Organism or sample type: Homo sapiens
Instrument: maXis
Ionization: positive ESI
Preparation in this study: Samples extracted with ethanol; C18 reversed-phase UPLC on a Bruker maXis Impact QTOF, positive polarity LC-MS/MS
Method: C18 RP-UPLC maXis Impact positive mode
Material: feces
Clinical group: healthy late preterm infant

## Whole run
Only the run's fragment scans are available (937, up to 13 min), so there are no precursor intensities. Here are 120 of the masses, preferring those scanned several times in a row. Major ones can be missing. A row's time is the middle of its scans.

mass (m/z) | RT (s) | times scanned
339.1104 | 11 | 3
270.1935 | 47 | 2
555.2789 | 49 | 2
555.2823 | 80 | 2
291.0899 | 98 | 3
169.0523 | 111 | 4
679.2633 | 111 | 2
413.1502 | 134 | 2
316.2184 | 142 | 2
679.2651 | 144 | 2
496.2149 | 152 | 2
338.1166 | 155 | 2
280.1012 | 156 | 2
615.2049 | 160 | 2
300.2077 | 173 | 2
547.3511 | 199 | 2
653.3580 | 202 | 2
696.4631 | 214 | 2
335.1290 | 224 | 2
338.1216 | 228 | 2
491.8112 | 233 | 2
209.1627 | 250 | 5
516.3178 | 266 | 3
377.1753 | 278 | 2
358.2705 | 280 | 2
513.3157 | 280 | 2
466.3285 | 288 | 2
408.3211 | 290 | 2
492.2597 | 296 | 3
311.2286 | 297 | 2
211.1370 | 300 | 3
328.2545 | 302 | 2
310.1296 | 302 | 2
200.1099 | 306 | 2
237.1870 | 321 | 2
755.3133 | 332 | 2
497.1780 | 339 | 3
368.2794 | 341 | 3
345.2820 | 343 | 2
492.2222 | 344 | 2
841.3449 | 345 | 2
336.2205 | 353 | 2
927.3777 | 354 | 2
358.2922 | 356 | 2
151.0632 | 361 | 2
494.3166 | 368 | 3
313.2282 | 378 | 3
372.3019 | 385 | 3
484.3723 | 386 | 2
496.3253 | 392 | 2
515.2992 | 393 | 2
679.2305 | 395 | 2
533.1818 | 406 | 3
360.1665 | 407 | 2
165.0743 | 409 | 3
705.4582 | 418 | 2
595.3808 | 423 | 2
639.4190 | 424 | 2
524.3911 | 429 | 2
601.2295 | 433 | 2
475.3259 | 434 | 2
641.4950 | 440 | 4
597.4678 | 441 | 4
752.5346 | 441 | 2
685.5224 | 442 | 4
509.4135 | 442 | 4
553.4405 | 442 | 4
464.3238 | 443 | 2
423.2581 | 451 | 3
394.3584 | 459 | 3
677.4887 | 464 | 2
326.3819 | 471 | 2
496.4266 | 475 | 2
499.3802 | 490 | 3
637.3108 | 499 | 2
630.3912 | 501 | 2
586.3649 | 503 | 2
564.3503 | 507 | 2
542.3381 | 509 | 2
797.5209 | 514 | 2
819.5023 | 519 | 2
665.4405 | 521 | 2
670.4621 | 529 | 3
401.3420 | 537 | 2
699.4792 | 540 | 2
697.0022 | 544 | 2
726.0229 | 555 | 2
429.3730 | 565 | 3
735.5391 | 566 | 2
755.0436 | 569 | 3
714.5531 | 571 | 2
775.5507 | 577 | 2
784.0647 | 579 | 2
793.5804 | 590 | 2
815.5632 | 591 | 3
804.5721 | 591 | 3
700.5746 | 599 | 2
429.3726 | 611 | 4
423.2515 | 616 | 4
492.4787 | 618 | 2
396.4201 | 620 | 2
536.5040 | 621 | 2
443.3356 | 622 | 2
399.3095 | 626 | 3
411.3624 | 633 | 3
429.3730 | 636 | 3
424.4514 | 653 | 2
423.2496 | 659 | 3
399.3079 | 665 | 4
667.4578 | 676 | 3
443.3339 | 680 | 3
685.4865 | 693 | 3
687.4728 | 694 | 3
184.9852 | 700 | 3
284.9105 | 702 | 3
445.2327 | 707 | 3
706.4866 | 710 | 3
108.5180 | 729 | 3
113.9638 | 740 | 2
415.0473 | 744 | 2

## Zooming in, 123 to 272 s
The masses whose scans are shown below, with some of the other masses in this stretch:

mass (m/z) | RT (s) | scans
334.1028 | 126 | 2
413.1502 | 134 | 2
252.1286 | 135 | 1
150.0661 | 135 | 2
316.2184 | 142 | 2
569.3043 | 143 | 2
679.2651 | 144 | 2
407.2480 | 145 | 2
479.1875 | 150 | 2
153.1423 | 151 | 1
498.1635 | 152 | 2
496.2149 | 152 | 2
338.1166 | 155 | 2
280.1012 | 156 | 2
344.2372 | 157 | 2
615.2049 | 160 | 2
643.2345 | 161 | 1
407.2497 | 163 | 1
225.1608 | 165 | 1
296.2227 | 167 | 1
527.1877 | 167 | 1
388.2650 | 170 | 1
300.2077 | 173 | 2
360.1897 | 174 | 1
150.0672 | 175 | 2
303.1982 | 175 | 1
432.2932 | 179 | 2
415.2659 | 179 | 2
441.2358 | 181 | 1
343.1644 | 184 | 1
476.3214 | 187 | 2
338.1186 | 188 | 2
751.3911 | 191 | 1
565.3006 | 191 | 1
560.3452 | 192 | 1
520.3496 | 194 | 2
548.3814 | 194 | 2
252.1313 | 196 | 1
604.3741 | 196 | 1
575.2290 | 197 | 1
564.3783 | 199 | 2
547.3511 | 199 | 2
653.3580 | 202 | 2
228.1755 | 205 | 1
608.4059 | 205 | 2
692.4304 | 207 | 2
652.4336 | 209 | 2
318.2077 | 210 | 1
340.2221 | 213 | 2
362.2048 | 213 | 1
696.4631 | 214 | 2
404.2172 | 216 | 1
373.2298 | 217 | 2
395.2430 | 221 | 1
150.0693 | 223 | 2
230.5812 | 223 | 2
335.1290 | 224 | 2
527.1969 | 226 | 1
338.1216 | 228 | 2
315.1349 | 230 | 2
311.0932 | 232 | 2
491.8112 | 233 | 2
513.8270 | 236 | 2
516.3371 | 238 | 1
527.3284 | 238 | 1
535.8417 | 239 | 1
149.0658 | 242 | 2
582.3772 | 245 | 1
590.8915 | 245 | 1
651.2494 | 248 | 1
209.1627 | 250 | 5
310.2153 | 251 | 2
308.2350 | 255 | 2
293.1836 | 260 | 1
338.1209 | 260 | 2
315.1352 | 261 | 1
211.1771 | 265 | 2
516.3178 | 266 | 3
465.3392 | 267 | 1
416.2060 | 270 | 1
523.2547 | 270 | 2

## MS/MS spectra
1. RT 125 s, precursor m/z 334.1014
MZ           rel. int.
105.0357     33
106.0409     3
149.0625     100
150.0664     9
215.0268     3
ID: Formula candidates: C16H17FN3O2S+ 0.12. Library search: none.

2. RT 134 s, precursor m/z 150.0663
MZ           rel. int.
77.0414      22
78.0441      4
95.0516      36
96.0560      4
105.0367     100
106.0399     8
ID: C7H8N3O+; most likely C7H7N3O as [M+H]+. No structure assigned. Some main peaks are unassigned, so the spectrum may be mixed.

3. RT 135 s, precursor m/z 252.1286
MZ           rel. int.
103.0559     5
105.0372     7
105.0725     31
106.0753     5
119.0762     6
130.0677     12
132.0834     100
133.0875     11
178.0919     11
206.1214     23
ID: Losses from the precursor: CH2O2 to 206.1214. No confident formula. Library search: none.

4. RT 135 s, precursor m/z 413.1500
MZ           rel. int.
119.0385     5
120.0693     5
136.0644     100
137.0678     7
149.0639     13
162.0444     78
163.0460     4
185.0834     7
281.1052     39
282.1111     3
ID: Reads as metal adduct ion.

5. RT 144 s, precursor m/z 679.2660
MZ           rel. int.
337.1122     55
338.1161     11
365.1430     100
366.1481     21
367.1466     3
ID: Formula candidates: C33H43O15+ 0.12. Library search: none.

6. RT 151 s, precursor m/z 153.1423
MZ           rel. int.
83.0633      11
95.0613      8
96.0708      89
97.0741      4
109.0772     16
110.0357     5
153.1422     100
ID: No confident formula. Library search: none.

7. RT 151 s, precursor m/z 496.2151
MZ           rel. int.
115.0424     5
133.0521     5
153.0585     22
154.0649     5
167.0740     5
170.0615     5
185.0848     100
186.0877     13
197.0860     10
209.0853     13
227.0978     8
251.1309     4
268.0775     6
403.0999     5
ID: Formula candidates: C28H34NO5S+ 0.16. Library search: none.

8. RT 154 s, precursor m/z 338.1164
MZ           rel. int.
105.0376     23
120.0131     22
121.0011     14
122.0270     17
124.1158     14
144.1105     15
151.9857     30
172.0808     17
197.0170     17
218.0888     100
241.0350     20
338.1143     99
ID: Formula candidates: C16H18F2N3OS+ 0.86. The first would be C16H17F2N3OS as [M+H]+. Assuming C16H18F2N3OS+: fragment formulas: 197.0170 C8H6FN2OS+, 105.0376 C4H9OS+. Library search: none.

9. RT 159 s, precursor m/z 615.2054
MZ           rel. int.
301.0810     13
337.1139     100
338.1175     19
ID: Formula candidates: C29H36NaO13+ 0.35. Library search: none.

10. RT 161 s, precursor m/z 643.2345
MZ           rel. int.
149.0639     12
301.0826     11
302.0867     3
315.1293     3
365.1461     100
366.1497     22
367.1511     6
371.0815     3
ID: No confident formula. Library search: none.

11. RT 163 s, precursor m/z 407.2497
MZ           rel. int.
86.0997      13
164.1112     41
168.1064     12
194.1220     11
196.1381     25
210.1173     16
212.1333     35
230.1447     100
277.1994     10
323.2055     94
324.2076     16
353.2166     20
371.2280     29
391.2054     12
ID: Losses from the precursor: 2 H2O to 371.2280, 3 H2O to 353.2166. No confident formula. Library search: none.

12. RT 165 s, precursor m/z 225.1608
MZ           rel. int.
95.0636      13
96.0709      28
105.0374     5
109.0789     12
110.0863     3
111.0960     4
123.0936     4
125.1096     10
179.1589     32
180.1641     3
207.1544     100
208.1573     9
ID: Ion formula C12H21N2O2+; adduct and structure open. This scan alone may not settle the call. Some main peaks are unassigned, so the spectrum may be mixed.

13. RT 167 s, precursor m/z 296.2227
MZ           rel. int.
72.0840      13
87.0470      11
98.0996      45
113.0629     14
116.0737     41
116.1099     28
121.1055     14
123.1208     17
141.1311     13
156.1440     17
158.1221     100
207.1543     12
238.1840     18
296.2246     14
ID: No confident formula. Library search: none.

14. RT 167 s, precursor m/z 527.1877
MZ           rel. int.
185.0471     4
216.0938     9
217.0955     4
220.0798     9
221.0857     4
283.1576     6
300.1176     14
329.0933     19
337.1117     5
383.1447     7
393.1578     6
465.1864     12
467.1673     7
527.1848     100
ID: Losses from the precursor: C2H4O2 to 467.1673. Formula candidates: C23H31N2O12+ 0.11. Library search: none.

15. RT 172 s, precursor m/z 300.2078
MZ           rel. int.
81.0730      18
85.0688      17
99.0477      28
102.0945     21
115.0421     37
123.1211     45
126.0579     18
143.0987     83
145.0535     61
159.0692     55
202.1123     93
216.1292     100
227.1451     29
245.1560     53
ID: Formula candidates: C16H31NO2P+ 0.20. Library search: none.

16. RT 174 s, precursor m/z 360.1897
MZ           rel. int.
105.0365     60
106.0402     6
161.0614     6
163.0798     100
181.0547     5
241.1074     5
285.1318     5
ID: Tentative composition C19H26N3O4+. This ion alone may not settle the call. Some main peaks are unassigned, so the spectrum may be mixed.

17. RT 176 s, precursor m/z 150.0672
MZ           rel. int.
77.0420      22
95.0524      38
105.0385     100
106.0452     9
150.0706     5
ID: C7H8N3O+; most likely C7H7N3O as [M+H]+. No structure assigned. Some main peaks are unassigned, so the spectrum may be mixed.

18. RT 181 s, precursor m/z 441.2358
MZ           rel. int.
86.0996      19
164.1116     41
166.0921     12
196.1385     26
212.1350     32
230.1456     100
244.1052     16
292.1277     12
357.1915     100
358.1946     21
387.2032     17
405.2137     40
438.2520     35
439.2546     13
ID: Losses from the precursor: 2 H2O to 405.2137, 3 H2O to 387.2032. No confident formula. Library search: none.

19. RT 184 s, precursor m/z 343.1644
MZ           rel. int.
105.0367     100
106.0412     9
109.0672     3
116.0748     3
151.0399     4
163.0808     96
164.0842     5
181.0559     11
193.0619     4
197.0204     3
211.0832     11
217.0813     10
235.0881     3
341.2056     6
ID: Tentative composition C19H23N2O4+. This scan alone may not settle the call. Some main peaks are unassigned, so the spectrum may be mixed.

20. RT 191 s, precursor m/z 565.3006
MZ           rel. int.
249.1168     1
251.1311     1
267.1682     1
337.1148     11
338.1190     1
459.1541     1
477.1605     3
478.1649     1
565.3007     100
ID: C26H41N6O8+; most likely C26H40N6O8 as [M+H]+. No structure assigned. This scan alone may not settle the call.
Peak formulas, by exact mass: m/z 249.1168 C8H17N4O5+; m/z 251.1311 C15H15N4+; m/z 337.1148 C14H17N4O6+; m/z 565.3007 C26H41N6O8+ (precursor)
Candidates for C26H40N6O8 [M+H]+, with the chance of each: CC(C)CC(NC(=O)CNC(=O)C(N)C(C)C)C(=O)NC(CC(N)=O)C(=O)NC(Cc1ccc(O)cc1)C(=O)O (in silico): 11%; none of these: 89%

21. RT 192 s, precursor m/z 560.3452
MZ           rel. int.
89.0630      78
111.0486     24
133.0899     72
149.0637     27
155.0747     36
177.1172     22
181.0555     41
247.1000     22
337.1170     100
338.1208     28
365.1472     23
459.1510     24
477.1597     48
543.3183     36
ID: Losses from the precursor: NH3 to 543.3183. No confident formula. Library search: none.

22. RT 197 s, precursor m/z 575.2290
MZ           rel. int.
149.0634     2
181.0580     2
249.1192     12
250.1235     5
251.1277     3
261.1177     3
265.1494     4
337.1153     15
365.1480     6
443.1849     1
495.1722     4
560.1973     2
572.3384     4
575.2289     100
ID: Tentative composition C31H36NaO9+. This scan alone may not settle the call.

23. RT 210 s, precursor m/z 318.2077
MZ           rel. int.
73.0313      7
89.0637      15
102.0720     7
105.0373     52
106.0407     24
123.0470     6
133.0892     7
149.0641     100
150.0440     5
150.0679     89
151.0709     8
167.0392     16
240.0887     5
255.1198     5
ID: Ion formula C19H28NO3+; adduct and structure open. Some main peaks are unassigned, so the spectrum may be mixed.

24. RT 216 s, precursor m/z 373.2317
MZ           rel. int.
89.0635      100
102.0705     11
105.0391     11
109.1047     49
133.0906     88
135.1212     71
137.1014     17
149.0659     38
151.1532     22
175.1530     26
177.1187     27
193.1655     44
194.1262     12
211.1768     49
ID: Losses from the precursor: C6H10O5 to 211.1768, C6H12O6 to 193.1655. No confident formula. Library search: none.

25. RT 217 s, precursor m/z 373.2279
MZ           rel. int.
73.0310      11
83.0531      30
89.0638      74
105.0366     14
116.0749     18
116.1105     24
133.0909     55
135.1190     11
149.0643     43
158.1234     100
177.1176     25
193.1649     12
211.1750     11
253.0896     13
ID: Losses from the precursor: C6H10O5 to 211.1750, C6H12O6 to 193.1649. No confident formula. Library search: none.

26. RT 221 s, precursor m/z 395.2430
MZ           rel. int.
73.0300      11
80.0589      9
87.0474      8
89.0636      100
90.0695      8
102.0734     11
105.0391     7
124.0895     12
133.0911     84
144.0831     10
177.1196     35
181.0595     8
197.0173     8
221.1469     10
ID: Low-mass fragments fit 73.0300 C3H5O2+. No confident formula. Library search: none.

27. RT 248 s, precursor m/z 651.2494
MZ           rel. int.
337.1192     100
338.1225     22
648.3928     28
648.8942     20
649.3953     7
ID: Formula candidates: C28H43O17+ 0.10. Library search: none.

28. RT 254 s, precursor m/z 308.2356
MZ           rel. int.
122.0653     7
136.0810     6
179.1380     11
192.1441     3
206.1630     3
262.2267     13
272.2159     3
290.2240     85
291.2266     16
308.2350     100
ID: Losses from the precursor: H2O to 290.2240. Formula candidates: C17H30N3O2+ 0.31. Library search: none.

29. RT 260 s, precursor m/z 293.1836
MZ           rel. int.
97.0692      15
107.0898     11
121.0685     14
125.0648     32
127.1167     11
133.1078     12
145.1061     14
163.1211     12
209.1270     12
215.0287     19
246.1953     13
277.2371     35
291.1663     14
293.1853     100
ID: No confident formula. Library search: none.

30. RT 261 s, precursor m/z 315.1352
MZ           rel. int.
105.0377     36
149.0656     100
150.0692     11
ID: Tentative composition C17H19N2O4+. This scan alone may not settle the call. Some main peaks are unassigned, so the spectrum may be mixed.

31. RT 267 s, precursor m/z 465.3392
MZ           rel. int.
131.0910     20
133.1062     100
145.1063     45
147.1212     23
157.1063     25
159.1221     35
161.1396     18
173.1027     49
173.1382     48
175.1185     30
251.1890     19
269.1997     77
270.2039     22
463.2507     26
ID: Low-mass fragments fit 161.1396 C6H17N4O+. No confident formula. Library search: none.

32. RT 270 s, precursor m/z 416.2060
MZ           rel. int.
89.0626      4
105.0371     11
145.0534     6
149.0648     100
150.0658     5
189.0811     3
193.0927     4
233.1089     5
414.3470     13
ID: Tentative composition C23H30NO6+. This ion alone may not settle the call. Some main peaks are unassigned, so the spectrum may be mixed.

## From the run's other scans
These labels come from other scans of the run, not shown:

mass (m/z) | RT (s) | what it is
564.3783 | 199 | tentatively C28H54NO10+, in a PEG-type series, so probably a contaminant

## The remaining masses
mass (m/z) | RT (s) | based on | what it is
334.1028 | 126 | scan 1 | no label
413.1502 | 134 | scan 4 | probably a metal adduct ion
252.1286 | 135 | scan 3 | no label
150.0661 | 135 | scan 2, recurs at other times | probably C7H7N3O [M+H]+ (the spectrum may be mixed) (perhaps background, or a peak's tail)
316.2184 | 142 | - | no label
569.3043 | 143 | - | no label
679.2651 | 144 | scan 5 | no label
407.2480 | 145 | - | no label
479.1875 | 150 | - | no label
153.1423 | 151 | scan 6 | no label
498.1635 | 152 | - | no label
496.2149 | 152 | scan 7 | no label
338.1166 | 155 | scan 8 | no label
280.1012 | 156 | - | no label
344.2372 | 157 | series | probably an ethoxylated polymer, one of a series 44.026 Da apart in neutral mass
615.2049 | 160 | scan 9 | no label
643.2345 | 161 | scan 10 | no label
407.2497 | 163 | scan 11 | no label
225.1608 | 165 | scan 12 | probably C12H21N2O2+ (the spectrum may be mixed)
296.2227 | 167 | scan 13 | no label
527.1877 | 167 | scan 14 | no label
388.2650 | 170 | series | probably an ethoxylated polymer, one of a series 44.026 Da apart in neutral mass
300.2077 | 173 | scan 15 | no label
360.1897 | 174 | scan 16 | tentatively C19H26N3O4+ (the spectrum may be mixed)
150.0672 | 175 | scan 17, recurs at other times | probably C7H7N3O [M+H]+ (the spectrum may be mixed) (perhaps background, or a peak's tail)
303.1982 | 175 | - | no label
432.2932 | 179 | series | probably an ethoxylated polymer, one of a series 44.026 Da apart in neutral mass
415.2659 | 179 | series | probably an ethoxylated polymer, one of a series 44.026 Da apart in neutral mass
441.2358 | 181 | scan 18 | no label
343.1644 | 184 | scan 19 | tentatively C19H23N2O4+ (the spectrum may be mixed)
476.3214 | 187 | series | probably an ethoxylated polymer, one of a series 44.026 Da apart in neutral mass
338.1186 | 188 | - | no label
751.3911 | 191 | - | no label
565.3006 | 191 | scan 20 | probably C26H40N6O8 [M+H]+
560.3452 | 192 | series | probably an ethoxylated polymer, one of a series 44.026 Da apart in neutral mass
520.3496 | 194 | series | probably an ethoxylated polymer, one of a series 44.026 Da apart in neutral mass
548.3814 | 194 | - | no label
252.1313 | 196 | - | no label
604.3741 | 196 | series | probably an ethoxylated polymer, one of a series 44.026 Da apart in neutral mass
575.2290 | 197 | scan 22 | tentatively C31H36NaO9+
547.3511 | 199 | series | probably an ethoxylated polymer, one of a series 44.026 Da apart in neutral mass
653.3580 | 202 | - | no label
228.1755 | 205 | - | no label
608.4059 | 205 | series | probably an ethoxylated polymer, one of a series 44.026 Da apart in neutral mass
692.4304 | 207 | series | probably an ethoxylated polymer, one of a series 44.026 Da apart in neutral mass
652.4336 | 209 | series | probably an ethoxylated polymer, one of a series 44.026 Da apart in neutral mass
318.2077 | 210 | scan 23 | probably C19H28NO3+ (the spectrum may be mixed)
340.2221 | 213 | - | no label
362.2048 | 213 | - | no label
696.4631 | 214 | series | probably an ethoxylated polymer, one of a series 44.026 Da apart in neutral mass
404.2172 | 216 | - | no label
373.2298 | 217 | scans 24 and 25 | no label
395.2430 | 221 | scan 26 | no label
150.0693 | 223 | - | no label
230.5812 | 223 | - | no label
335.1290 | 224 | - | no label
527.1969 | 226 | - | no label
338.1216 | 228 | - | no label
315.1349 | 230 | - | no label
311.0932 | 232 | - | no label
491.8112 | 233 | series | probably an ethoxylated polymer, one of a series 44.026 Da apart in neutral mass
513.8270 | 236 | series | probably an ethoxylated polymer, one of a series 44.026 Da apart in neutral mass
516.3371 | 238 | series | probably an ethoxylated polymer, one of a series 44.026 Da apart in neutral mass
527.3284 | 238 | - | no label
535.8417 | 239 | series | probably an ethoxylated polymer, one of a series 44.026 Da apart in neutral mass
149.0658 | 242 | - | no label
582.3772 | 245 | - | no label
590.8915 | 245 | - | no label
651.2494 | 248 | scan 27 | no label
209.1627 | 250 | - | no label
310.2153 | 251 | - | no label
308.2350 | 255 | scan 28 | no label
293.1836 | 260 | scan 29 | no label
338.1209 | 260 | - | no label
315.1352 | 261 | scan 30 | tentatively C17H19N2O4+ (the spectrum may be mixed)
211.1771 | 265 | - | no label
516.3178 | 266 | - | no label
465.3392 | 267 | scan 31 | no label
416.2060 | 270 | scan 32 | tentatively C23H30NO6+ (the spectrum may be mixed)
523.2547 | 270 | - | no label